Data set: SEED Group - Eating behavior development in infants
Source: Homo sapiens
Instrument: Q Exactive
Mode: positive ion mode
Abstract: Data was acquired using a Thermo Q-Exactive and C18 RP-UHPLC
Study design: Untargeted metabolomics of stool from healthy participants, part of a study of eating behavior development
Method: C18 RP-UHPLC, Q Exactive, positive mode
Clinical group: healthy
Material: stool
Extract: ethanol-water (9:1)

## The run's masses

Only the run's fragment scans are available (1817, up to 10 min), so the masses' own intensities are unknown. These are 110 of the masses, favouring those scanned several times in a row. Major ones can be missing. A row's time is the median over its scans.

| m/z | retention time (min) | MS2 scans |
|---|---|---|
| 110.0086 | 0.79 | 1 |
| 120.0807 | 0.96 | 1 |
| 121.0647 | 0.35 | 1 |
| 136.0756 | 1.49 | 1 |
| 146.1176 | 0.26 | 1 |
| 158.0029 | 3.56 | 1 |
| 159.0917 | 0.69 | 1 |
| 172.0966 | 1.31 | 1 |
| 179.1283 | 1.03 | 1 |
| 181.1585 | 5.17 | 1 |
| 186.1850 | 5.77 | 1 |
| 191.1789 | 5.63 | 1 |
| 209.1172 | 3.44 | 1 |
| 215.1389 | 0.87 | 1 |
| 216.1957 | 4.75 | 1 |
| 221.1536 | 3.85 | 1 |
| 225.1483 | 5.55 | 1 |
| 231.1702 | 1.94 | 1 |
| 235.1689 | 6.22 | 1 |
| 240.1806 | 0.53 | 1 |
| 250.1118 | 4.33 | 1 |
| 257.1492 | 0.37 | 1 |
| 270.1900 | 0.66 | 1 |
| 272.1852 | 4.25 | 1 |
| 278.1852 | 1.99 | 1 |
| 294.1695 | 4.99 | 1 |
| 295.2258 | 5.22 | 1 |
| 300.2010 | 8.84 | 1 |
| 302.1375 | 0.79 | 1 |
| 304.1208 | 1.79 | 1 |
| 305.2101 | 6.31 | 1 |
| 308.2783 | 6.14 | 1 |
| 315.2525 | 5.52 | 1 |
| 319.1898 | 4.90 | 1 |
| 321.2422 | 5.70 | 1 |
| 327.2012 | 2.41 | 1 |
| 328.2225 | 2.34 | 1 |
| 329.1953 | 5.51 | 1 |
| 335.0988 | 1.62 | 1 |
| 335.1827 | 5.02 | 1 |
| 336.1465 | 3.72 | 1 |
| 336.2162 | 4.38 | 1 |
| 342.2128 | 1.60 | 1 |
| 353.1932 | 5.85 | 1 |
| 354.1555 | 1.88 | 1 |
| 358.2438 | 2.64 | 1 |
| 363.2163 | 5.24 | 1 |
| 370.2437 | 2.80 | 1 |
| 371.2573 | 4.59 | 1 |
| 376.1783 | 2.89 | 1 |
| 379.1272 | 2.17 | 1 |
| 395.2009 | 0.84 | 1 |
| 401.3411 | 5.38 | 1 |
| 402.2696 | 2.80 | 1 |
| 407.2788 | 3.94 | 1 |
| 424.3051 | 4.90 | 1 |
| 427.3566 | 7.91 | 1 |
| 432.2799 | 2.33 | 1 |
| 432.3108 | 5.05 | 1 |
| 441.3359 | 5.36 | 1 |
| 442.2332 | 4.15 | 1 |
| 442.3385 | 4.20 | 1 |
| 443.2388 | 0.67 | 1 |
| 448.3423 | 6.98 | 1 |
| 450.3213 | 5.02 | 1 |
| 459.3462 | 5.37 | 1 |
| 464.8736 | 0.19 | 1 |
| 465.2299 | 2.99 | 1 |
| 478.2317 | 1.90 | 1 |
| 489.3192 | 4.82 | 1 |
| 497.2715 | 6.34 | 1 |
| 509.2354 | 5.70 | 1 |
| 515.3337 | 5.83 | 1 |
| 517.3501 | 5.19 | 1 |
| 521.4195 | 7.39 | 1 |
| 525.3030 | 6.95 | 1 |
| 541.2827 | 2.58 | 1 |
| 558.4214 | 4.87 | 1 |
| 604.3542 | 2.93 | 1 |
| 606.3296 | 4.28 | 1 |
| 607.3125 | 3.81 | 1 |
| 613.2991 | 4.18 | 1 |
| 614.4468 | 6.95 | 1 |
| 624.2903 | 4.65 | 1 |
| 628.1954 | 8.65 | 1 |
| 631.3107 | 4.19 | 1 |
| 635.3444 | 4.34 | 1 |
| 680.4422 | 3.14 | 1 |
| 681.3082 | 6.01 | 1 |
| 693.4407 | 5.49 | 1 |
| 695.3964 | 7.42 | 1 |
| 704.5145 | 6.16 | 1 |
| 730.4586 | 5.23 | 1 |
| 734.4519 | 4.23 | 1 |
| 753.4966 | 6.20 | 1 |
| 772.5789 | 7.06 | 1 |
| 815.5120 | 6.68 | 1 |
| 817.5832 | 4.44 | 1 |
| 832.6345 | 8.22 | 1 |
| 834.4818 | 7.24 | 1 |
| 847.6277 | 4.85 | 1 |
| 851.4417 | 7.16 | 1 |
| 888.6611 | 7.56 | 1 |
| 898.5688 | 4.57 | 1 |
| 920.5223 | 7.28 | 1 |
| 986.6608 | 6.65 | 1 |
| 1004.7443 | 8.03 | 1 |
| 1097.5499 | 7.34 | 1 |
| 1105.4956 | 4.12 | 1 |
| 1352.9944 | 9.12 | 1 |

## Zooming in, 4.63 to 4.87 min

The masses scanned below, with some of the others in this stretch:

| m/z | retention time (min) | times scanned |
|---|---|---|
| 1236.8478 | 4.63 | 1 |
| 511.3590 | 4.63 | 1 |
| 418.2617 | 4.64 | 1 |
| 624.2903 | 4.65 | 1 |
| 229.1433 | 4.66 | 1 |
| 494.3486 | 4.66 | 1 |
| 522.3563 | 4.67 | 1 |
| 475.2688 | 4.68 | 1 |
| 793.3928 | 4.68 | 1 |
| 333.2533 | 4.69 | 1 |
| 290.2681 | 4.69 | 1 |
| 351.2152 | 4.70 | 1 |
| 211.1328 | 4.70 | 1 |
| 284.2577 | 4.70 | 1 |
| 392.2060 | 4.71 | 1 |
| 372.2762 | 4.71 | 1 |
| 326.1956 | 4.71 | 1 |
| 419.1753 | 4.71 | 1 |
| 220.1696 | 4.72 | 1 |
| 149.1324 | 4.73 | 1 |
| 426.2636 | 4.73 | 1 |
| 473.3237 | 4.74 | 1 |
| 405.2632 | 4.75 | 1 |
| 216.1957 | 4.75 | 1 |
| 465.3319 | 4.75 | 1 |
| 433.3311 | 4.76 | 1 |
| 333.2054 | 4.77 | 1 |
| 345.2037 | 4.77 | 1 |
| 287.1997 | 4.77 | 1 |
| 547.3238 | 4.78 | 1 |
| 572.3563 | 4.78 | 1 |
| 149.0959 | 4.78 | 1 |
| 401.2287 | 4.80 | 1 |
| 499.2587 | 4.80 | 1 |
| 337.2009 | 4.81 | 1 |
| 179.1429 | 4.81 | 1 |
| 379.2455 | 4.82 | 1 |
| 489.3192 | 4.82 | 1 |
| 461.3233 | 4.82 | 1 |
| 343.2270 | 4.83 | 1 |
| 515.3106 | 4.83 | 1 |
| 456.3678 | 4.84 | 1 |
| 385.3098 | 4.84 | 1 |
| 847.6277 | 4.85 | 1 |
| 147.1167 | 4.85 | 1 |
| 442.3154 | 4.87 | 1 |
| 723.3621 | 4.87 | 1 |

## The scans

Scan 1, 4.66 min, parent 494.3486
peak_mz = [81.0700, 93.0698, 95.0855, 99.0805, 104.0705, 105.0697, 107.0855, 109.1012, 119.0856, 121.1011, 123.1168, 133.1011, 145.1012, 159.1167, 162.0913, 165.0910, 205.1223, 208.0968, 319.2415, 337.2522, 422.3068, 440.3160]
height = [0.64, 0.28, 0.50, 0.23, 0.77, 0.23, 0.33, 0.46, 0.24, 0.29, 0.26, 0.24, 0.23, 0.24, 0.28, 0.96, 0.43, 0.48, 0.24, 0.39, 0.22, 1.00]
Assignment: Likely formula C28H47NO6 ([M+H]+, ion C28H48NO6+). Likely class: Steroids and steroid derivatives.
Peaks:
440.3160 = C28H42NO3+ loss of 3 H2O
422.3068 = C28H40NO2+
208.0968 = C11H14NO3+
205.1223 = C13H17O2+
165.0910 = C10H13O2+
162.0913 = C10H12NO+
159.1167 = C12H15+
145.1012 = C11H13+
133.1011 = C10H13+
123.1168 = C9H15+
119.0856 = C9H11+
109.1012 = C8H13+
107.0855 = C8H11+
105.0697 = C8H9+
104.0705 = C4H10NO2+
99.0805 = C6H11O+
95.0855 = C7H11+
93.0698 = C7H9+
81.0700 = C6H9+

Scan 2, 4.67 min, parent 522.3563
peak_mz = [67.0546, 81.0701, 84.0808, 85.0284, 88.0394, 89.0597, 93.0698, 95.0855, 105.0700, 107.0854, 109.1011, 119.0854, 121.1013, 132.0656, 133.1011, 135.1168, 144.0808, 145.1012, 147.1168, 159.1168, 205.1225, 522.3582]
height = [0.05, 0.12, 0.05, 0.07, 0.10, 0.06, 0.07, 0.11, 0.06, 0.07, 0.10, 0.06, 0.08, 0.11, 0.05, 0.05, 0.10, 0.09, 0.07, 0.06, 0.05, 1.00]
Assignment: Formula candidates: C33H48NO4+ 0.70; C26H53NO7P+ 0.14. Under C33H48NO4+: peaks explained: 205.1225 C13H17O2+, 159.1168 C12H15+, 147.1168 C11H15+, 145.1012 C11H13+, 144.0808 C10H10N+, 135.1168 C10H15+, 133.1011 C10H13+, 132.0656 C5H10NO3+, 119.0854 C9H11+, 109.1011 C8H13+, 107.0854 C8H11+, 105.0700 C8H9+, 95.0855 C7H11+, 93.0698 C7H9+, 88.0394 C3H6NO2+, 85.0284 C4H5O2+, 84.0808 C5H10N+, 81.0701 C6H9+, 67.0546 C5H7+. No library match. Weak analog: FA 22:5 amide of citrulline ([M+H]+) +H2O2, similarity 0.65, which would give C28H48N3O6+.

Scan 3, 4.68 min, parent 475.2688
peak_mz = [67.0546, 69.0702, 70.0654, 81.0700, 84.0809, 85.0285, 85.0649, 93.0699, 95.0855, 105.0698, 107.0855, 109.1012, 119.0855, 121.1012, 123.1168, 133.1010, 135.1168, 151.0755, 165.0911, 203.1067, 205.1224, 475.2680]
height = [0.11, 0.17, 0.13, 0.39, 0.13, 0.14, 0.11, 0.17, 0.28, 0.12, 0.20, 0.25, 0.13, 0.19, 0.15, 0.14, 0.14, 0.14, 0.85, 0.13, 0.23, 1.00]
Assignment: By mass alone: 135.1168 C10H15+, 133.1010 C10H13+, 123.1168 C9H15+, 119.0855 C9H11+, 109.1012 C8H13+, 107.0855 C8H11+, 105.0698 C8H9+, 95.0855 C7H11+, 93.0699 C7H9+, 85.0649 C5H9O+, 85.0285 C4H5O2+, 84.0809 C5H10N+, 81.0700 C6H9+, 70.0654 C4H8N+, 69.0702 C5H9+, 67.0546 C5H7+. Often a marker: 70.0654 (proline immonium); isomers are possible. No confident formula. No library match.

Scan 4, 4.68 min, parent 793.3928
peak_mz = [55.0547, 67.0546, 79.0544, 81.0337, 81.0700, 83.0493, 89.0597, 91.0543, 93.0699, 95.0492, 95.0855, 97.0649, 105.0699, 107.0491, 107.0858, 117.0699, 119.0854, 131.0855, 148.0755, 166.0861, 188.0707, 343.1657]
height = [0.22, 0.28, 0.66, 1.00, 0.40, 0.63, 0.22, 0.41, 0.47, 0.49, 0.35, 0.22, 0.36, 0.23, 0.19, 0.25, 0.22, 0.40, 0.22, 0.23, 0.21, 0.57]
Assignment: By mass alone: 131.0855 C10H11+, 119.0854 C9H11+, 117.0699 C9H9+, 107.0858 C8H11+, 107.0491 C7H7O+, 105.0699 C8H9+, 97.0649 C6H9O+, 95.0855 C7H11+, 95.0492 C6H7O+, 93.0699 C7H9+, 91.0543 C7H7+, 89.0597 C4H9O2+, 83.0493 C5H7O+, 81.0700 C6H9+, 81.0337 C5H5O+, 79.0544 C6H7+, 67.0546 C5H7+, 55.0547 C4H7+. Often a marker: 91.0543 (benzyl or tropylium), 89.0597 (polyethylene glycol unit); isomers are possible. No confident formula. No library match.

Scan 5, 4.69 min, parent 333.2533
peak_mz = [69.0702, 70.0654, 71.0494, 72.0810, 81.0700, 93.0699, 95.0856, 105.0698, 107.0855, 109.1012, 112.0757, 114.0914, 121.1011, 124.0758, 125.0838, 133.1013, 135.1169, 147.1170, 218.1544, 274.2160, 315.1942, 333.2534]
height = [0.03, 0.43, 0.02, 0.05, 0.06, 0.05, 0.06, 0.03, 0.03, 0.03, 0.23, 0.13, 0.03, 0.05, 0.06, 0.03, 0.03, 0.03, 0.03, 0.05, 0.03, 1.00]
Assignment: Ion formula C20H33N2O2+; adduct and structure open.
Chance of each structure for C20H32N2O2 [M+H]+:
CC1CC2N(C)C(=O)CCC2(C)C2CCC3(C)C(=NO)CCC3C12, p=10%
CN1C(=O)CCC2(C)C3CCC4(C)C(NC=O)CCC4C3CCC12, p=5%
not listed, p=85%
Peaks:
333.2534 = C20H33N2O2+ (precursor)
274.2160 = C18H28NO+ loss of C2H5NO
218.1544 = C14H20NO+
147.1170 = C11H15+
135.1169 = C10H15+
133.1013 = C10H13+
124.0758 = C7H10NO+
114.0914 = C6H12NO+
112.0757 = C6H10NO+
109.1012 = C8H13+
107.0855 = C8H11+
105.0698 = C8H9+
95.0856 = C7H11+
93.0699 = C7H9+
81.0700 = C6H9+
72.0810 = C4H10N+
71.0494 = C4H7O+
70.0654 = C4H8N+
69.0702 = C5H9+

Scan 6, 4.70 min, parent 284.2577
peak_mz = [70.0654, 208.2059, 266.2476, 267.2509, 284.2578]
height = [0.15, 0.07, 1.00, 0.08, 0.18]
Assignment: Likely formula C17H33NO2 ([M+H]+, ion C17H34NO2+).
Peaks:
284.2578 = C17H34NO2+ (precursor)
266.2476 = C17H32NO+ loss of H2O
208.2059 = C14H26N+ loss of C3H8O2
70.0654 = C4H8N+

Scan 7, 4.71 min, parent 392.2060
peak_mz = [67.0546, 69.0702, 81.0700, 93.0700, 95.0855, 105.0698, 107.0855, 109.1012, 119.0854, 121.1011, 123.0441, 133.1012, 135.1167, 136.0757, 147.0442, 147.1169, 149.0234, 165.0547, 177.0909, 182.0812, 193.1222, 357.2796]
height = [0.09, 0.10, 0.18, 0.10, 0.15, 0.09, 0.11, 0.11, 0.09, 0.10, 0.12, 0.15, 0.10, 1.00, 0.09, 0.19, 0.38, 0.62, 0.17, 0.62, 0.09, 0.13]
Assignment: Likely formula C21H29NO6 ([M+H]+, ion C21H30NO6+).
Peaks:
193.1222 = C12H17O2+
182.0812 = C9H12NO3+
177.0909 = C11H13O2+
165.0547 = C9H9O3+
149.0234 = C8H5O3+
147.1169 = C11H15+
147.0442 = C9H7O2+
136.0757 = C8H10NO+
135.1167 = C10H15+
133.1012 = C10H13+
123.0441 = C7H7O2+
119.0854 = C9H11+
109.1012 = C8H13+
107.0855 = C8H11+
105.0698 = C8H9+
95.0855 = C7H11+
93.0700 = C7H9+
81.0700 = C6H9+
69.0702 = C5H9+
67.0546 = C5H7+

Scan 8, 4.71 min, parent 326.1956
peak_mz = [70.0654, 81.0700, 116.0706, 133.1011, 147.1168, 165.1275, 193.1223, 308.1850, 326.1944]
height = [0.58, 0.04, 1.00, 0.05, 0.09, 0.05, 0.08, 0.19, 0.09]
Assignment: Ion formula C17H28NO5+; adduct and structure open. Likely class: Carboxylic acids and derivatives.
Peaks:
326.1944 = C17H28NO5+ (precursor)
308.1850 = C17H26NO4+ loss of H2O
193.1223 = C12H17O2+
165.1275 = C11H17O+
147.1168 = C11H15+
133.1011 = C10H13+
116.0706 = C5H10NO2+
81.0700 = C6H9+
70.0654 = C4H8N+

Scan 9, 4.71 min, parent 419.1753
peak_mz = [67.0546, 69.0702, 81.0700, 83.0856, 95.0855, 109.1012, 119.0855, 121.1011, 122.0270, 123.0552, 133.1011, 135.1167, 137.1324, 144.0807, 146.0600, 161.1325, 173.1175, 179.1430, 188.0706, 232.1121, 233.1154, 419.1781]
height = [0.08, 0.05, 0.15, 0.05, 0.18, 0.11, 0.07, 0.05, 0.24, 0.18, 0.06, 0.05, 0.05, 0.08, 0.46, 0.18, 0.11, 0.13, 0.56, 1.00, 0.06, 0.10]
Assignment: By mass alone: 173.1175 C9H17O3+, 161.1325 C12H17+, 144.0807 C10H10N+, 137.1324 C10H17+, 135.1167 C10H15+, 133.1011 C10H13+, 123.0552 C6H7N2O+, 119.0855 C9H11+, 109.1012 C8H13+, 95.0855 C7H11+, 83.0856 C6H11+, 81.0700 C6H9+, 69.0702 C5H9+, 67.0546 C5H7+. Formula candidates: C20H27N4O4S+ 0.10. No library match.

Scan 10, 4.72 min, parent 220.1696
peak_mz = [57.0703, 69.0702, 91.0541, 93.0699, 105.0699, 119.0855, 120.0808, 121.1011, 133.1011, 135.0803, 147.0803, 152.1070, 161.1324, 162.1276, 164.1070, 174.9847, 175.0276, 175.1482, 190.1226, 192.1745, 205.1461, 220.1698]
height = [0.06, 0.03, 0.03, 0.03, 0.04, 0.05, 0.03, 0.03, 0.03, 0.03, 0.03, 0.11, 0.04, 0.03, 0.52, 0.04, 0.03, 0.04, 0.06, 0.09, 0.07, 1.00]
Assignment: Likely formula C14H21NO ([M+H]+, ion C14H22NO+).
Peaks:
220.1698 = C14H22NO+ (precursor)
205.1461 = C13H19NO+•
192.1745 = C13H22N+ loss of CO
190.1226 = C12H16NO+ loss of C2H6
175.1482 = C13H19+ loss of CH3NO
164.1070 = C10H14NO+ loss of C4H8
162.1276 = C11H16N+ loss of C3H6O
161.1324 = C12H17+ loss of C2H5NO
152.1070 = C9H14NO+ loss of C5H8
147.0803 = C10H11O+ loss of C4H11N
135.0803 = C9H11O+ loss of C5H11N
133.1011 = C10H13+ loss of C4H9NO
120.0808 = C8H10N+
119.0855 = C9H11+
105.0699 = C8H9+
93.0699 = C7H9+
91.0541 = C7H7+
69.0702 = C5H9+
57.0703 = C4H9+

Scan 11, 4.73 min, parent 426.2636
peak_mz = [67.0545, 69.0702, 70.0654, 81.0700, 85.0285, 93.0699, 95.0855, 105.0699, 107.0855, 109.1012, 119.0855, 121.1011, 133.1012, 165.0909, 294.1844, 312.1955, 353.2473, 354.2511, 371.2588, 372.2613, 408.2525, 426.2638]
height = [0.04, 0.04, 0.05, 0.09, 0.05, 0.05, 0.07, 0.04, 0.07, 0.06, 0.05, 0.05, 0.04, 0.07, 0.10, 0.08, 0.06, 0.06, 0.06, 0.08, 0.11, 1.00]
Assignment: Tentative composition C26H36NO4+.
Peaks:
426.2638 = C26H36NO4+ (precursor)
408.2525 = C26H34NO3+ loss of H2O
371.2588 = C24H35O3+ loss of C2HNO
353.2473 = C24H33O2+ loss of C2H3NO2
312.1955 = C20H26NO2+
294.1844 = C20H24NO+
165.0909 = C10H13O2+
133.1012 = C10H13+
119.0855 = C9H11+
109.1012 = C8H13+
107.0855 = C8H11+
105.0699 = C8H9+
95.0855 = C7H11+
93.0699 = C7H9+
85.0285 = C4H5O2+
81.0700 = C6H9+
70.0654 = C4H8N+
69.0702 = C5H9+
67.0545 = C5H7+

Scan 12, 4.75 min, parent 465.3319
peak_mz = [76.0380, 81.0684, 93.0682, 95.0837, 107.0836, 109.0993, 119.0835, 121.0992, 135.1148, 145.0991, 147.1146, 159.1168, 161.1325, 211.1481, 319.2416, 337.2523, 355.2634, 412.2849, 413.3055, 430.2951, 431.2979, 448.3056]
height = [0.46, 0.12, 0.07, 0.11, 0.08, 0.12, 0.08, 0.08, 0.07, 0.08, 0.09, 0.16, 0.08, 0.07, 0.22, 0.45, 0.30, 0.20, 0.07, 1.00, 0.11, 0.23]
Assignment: Likely formula C26H41NO5 ([M+NH4]+, ion C26H45N2O5+). Likely class: Steroids and steroid derivatives.
Chance of each structure for C26H41NO5 [M+NH4]+:
7-oxo-glycolithocholate, CC(CCC(=O)NCC(=O)O)C1CCC2C3C(=O)CC4CC(O)CCC4(C)C3CCC12C, p=47%
not listed, p=53%
Peaks:
448.3056 = C26H42NO5+ loss of NH3
430.2951 = C26H40NO4+ loss of H2O + NH3
412.2849 = C26H38NO3+ loss of 2 H2O + NH3
355.2634 = C24H35O2+
337.2523 = C24H33O+
319.2416 = C24H31+
211.1481 = C16H19+
161.1325 = C12H17+
159.1168 = C12H15+

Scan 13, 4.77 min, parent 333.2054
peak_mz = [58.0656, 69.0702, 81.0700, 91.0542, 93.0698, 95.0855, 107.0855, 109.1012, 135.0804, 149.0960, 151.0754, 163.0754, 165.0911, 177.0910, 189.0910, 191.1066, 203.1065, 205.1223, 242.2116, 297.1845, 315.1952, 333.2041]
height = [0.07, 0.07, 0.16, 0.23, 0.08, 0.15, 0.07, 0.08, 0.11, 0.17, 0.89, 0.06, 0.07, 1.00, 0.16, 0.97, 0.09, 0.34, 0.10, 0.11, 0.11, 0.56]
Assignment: Likely formula C20H28O4 ([M+H]+, ion C20H29O4+).
Chance of each structure for C20H28O4 [M+H]+:
7'-carboxy-gamma-tocotrienol, CC(=CCCC1(C)CCc2cc(O)c(C)c(C)c2O1)CCC(=O)O, p=39%
CCOC(=O)C(C)=CCCC1(C)CCc2cc(O)c(C)c(C)c2O1, p=11%
not listed, p=50%
Peaks:
333.2041 = C20H29O4+ (precursor)
315.1952 = C20H27O3+ loss of H2O
297.1845 = C20H25O2+ loss of 2 H2O
205.1223 = C13H17O2+
203.1065 = C13H15O2+
191.1066 = C12H15O2+
189.0910 = C12H13O2+
177.0910 = C11H13O2+
165.0911 = C10H13O2+
163.0754 = C10H11O2+
151.0754 = C9H11O2+
149.0960 = C10H13O+
135.0804 = C9H11O+
109.1012 = C8H13+
107.0855 = C8H11+
95.0855 = C7H11+
93.0698 = C7H9+
91.0542 = C7H7+
81.0700 = C6H9+
69.0702 = C5H9+

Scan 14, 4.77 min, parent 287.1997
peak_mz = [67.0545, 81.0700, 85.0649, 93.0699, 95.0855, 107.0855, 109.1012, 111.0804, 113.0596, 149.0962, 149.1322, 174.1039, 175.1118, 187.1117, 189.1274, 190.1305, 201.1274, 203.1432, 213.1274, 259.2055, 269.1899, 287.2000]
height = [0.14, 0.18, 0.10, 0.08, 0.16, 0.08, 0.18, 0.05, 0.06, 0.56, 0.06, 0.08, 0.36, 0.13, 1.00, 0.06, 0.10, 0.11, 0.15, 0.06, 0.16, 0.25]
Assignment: Ion formula C19H27O2+; adduct and structure open.
Peaks:
287.2000 = C19H27O2+ (precursor)
269.1899 = C19H25O+ loss of H2O
259.2055 = C18H27O+ loss of CO
213.1274 = C15H17O+ loss of C4H10O
203.1432 = C14H19O+ loss of C5H8O
201.1274 = C14H17O+ loss of C5H10O
189.1274 = C13H17O+ loss of C6H10O
187.1117 = C13H15O+
175.1118 = C12H15O+
149.1322 = C11H17+
149.0962 = C10H13O+
113.0596 = C6H9O2+
111.0804 = C7H11O+
109.1012 = C8H13+
107.0855 = C8H11+
95.0855 = C7H11+
93.0699 = C7H9+
85.0649 = C5H9O+
81.0700 = C6H9+
67.0545 = C5H7+

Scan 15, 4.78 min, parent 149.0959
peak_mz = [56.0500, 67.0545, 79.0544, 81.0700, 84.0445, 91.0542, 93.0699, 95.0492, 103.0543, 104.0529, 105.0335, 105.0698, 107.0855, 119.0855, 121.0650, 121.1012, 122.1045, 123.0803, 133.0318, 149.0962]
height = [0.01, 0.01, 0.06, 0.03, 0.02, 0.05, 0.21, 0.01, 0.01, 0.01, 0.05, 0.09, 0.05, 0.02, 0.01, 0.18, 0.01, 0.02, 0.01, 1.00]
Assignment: Ion formula C10H13O+; adduct and structure open.
Peaks:
149.0962 = C10H13O+ (precursor)
123.0803 = C8H11O+ loss of C2H2
121.0650 = C8H9O+ loss of C2H4
119.0855 = C9H11+ loss of CH2O
107.0855 = C8H11+ loss of C2H2O
105.0698 = C8H9+ loss of C2H4O
105.0335 = C7H5O+ loss of C3H8
103.0543 = C8H7+ loss of C2H6O
95.0492 = C6H7O+ loss of C4H6
93.0699 = C7H9+ loss of C3H4O
91.0542 = C7H7+ loss of C3H6O
81.0700 = C6H9+ loss of C4H4O
79.0544 = C6H7+ loss of C4H6O
67.0545 = C5H7+ loss of C5H6O

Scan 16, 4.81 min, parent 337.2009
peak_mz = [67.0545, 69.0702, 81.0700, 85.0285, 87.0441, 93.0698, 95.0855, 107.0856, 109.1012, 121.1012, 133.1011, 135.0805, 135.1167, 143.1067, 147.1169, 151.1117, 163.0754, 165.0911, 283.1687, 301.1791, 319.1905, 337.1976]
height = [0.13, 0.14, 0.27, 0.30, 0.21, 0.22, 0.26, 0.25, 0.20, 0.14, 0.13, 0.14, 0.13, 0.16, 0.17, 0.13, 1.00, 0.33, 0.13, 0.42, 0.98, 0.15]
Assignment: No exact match. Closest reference: FA 18:2;O3 ([M+H-2H2O]+ 293.2111), shifted by +43.9898 (+CO2). That gives C19H29O5+. The formula is firmer than the structure.
Peaks:
337.1976 = C19H29O5+ (precursor)
319.1905 = C19H27O4+ loss of H2O
301.1791 = C19H25O3+ loss of 2 H2O
283.1687 = C19H23O2+ loss of 3 H2O
165.0911 = C10H13O2+
163.0754 = C10H11O2+
151.1117 = C10H15O+
147.1169 = C11H15+
135.1167 = C10H15+
135.0805 = C9H11O+
133.1011 = C10H13+
109.1012 = C8H13+
107.0856 = C8H11+
95.0855 = C7H11+
93.0698 = C7H9+
81.0700 = C6H9+
69.0702 = C5H9+
67.0545 = C5H7+

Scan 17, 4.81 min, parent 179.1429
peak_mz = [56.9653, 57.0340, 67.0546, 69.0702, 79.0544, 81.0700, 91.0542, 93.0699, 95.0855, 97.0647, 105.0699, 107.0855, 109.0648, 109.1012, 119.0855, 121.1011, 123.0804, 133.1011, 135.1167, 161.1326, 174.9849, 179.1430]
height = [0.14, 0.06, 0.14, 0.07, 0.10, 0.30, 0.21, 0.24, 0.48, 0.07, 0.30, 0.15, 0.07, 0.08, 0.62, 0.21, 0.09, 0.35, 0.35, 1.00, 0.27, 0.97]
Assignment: Ion formula C12H19O+; adduct and structure open.
Peaks:
179.1430 = C12H19O+ (precursor)
161.1326 = C12H17+ loss of H2O
135.1167 = C10H15+ loss of C2H4O
133.1011 = C10H13+ loss of C2H6O
123.0804 = C8H11O+ loss of C4H8
119.0855 = C9H11+ loss of C3H8O
109.1012 = C8H13+ loss of C4H6O
109.0648 = C7H9O+ loss of C5H10
107.0855 = C8H11+ loss of C4H8O
105.0699 = C8H9+ loss of C4H10O
97.0647 = C6H9O+ loss of C6H10
95.0855 = C7H11+ loss of C5H8O
93.0699 = C7H9+ loss of C5H10O
91.0542 = C7H7+ loss of C5H12O
81.0700 = C6H9+ loss of C6H10O
79.0544 = C6H7+
69.0702 = C5H9+
67.0546 = C5H7+
57.0340 = C3H5O+

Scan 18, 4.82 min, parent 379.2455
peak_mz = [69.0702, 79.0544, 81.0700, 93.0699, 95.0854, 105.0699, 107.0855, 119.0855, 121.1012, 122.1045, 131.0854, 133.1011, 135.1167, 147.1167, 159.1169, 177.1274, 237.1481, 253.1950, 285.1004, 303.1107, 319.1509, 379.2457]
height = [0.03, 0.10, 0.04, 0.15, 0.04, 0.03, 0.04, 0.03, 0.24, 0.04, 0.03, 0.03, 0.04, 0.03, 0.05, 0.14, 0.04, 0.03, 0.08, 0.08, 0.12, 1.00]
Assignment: Tentative composition C20H36NaO5+.
Peaks:
379.2457 = C20H36NaO5+ (precursor)
253.1950 = C19H25+
237.1481 = C14H21O3+
177.1274 = C12H17O+
159.1169 = C12H15+
147.1167 = C11H15+
135.1167 = C10H15+
133.1011 = C10H13+
131.0854 = C10H11+
119.0855 = C9H11+
107.0855 = C8H11+
105.0699 = C8H9+
95.0854 = C7H11+
93.0699 = C7H9+
81.0700 = C6H9+
79.0544 = C6H7+
69.0702 = C5H9+

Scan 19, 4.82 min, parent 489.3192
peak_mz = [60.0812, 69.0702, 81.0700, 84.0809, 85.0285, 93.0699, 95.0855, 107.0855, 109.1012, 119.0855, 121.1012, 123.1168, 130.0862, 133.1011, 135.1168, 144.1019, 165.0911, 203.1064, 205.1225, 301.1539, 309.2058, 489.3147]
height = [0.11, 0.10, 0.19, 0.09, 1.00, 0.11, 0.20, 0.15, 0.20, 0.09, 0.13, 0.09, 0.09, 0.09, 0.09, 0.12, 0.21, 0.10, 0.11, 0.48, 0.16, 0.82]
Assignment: By mass alone: 144.1019 C7H14NO2+, 135.1168 C10H15+, 133.1011 C10H13+, 130.0862 C6H12NO2+, 123.1168 C9H15+, 119.0855 C9H11+, 109.1012 C8H13+, 107.0855 C8H11+, 95.0855 C7H11+, 93.0699 C7H9+, 85.0285 C4H5O2+, 84.0809 C5H10N+, 81.0700 C6H9+, 69.0702 C5H9+, 60.0812 C3H10N+. Often a marker: 85.0285 (the acylcarnitine marker); isomers are possible. No confident formula. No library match.

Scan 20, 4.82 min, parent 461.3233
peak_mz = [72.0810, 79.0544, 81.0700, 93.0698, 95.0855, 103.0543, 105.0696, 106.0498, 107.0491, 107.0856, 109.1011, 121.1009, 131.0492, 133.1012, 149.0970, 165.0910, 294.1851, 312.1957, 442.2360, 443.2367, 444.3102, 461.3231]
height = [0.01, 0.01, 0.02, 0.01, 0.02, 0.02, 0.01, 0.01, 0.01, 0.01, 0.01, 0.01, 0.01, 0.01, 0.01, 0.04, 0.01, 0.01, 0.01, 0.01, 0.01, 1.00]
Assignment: By mass alone: 133.1012 C10H13+, 109.1011 C8H13+, 107.0856 C8H11+, 107.0491 C7H7O+, 106.0498 C3H8NO3+, 105.0696 C8H9+, 103.0543 C8H7+, 95.0855 C7H11+, 93.0698 C7H9+, 81.0700 C6H9+, 79.0544 C6H7+, 72.0810 C4H10N+. No confident formula. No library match.

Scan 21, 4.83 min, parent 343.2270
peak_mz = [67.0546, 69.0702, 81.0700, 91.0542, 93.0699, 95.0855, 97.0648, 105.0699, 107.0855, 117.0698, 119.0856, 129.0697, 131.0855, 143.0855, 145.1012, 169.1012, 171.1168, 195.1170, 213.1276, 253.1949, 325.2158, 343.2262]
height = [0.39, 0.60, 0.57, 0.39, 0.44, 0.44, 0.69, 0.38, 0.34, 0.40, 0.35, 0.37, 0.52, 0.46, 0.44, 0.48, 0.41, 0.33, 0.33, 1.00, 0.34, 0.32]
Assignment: Precursor ion composition C22H31O3+; no structure assigned.
Peaks:
343.2262 = C22H31O3+ (precursor)
325.2158 = C22H29O2+ loss of H2O
253.1949 = C19H25+ loss of C3H6O3
213.1276 = C15H17O+
195.1170 = C15H15+
171.1168 = C13H15+
169.1012 = C13H13+
145.1012 = C11H13+
143.0855 = C11H11+
131.0855 = C10H11+
129.0697 = C10H9+
119.0856 = C9H11+
117.0698 = C9H9+
107.0855 = C8H11+
105.0699 = C8H9+
97.0648 = C6H9O+
95.0855 = C7H11+
93.0699 = C7H9+
91.0542 = C7H7+
81.0700 = C6H9+
69.0702 = C5H9+
67.0546 = C5H7+

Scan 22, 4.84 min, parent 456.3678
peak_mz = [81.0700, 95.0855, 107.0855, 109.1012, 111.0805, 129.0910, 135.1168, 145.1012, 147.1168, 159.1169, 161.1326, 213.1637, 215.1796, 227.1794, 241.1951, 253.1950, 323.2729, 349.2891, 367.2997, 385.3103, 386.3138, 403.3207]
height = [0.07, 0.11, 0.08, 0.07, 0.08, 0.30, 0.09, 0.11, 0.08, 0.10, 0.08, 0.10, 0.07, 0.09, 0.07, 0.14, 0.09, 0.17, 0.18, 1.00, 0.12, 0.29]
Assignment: Tentatively CC(O)C(O)CCC(C)C1CCC2C3C(O)CC4CC(O)CCC4(C)C3CC(O)C12C or a related isomer (C26H46O5, [M+NH4]+). Likely class: Steroids and steroid derivatives.
Chance of each structure for C26H46O5 [M+NH4]+:
CC(O)C(O)CCC(C)C1CCC2C3C(O)CC4CC(O)CCC4(C)C3CC(O)C12C, p=22%
CC(CCC(O)CCO)C1CCC2C3C(O)CC4CC(O)CCC4(C)C3CC(O)C12C, p=13%
not listed, p=65%
Peaks:
403.3207 = C26H43O3+ loss of 2 H2O + NH3
385.3103 = C26H41O2+
367.2997 = C26H39O+
323.2729 = C24H35+
241.1951 = C18H25+
227.1794 = C17H23+
215.1796 = C16H23+
213.1637 = C16H21+
161.1326 = C12H17+
159.1169 = C12H15+
147.1168 = C11H15+
145.1012 = C11H13+
135.1168 = C10H15+
129.0910 = C7H13O2+
111.0805 = C7H11O+
109.1012 = C8H13+
107.0855 = C8H11+
95.0855 = C7H11+
81.0700 = C6H9+

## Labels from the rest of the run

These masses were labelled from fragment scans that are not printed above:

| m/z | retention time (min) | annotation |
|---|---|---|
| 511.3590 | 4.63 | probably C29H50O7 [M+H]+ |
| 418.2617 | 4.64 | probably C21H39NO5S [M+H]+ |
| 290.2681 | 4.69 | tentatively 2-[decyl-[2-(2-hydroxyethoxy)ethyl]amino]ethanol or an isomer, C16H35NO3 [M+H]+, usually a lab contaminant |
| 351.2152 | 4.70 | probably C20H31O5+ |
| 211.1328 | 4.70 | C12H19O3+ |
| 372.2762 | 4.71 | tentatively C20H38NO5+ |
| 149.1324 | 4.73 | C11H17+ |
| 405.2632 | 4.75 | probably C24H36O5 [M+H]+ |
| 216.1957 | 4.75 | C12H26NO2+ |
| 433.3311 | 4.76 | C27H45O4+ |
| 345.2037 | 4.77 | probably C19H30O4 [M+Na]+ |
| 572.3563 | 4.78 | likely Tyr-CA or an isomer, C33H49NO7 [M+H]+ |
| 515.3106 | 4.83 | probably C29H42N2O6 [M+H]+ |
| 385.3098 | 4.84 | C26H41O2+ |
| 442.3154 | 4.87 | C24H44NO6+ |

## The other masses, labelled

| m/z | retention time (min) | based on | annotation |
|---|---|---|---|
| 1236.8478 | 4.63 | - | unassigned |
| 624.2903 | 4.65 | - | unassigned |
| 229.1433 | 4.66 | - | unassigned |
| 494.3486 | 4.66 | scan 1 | probably C28H47NO6 [M+H]+ |
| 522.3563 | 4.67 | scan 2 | unassigned |
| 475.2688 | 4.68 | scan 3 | unassigned |
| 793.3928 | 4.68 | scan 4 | unassigned |
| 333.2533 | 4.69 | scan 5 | C20H33N2O2+ |
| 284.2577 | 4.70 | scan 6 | probably C17H33NO2 [M+H]+ |
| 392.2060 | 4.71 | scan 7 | probably C21H29NO6 [M+H]+ |
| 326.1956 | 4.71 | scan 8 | C17H28NO5+ |
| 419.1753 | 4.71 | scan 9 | unassigned |
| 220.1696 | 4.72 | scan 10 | probably C14H21NO [M+H]+ |
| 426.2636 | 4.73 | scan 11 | tentatively C26H36NO4+ |
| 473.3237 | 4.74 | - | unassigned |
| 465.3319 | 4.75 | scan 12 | probably C26H41NO5 [M+NH4]+ |
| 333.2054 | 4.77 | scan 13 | probably C20H28O4 [M+H]+ |
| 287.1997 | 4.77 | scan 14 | C19H27O2+ |
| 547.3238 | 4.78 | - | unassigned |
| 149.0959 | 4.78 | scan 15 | C10H13O+ |
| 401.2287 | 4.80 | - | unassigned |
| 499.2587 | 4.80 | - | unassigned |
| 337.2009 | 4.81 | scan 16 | C19H29O5+ |
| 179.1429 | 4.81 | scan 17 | C12H19O+ |
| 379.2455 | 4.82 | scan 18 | tentatively C20H36NaO5+ |
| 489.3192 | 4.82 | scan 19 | unassigned |
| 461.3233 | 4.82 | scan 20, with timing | probably [M+Na]+ of the molecule that gives 456.3678 (C26H46O5) |
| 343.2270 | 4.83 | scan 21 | C22H31O3+ |
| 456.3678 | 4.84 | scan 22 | tentatively CC(O)C(O)CCC(C)C1CCC2C3C(O)CC4CC(O)CCC4(C)C3CC(O)C12C or an isomer, C26H46O5 [M+NH4]+ |
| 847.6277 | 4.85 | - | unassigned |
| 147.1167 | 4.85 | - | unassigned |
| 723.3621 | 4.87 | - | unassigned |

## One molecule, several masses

- At 4.84 min, 2 masses probably come from one molecule, tentatively CC(O)C(O)CCC(C)C1CCC2C3C(O)CC4CC(O)CCC4(C)C3CC(O)C12C or an isomer (C26H46O5): 456.3678 [M+NH4]+ and 461.3233 [M+Na]+.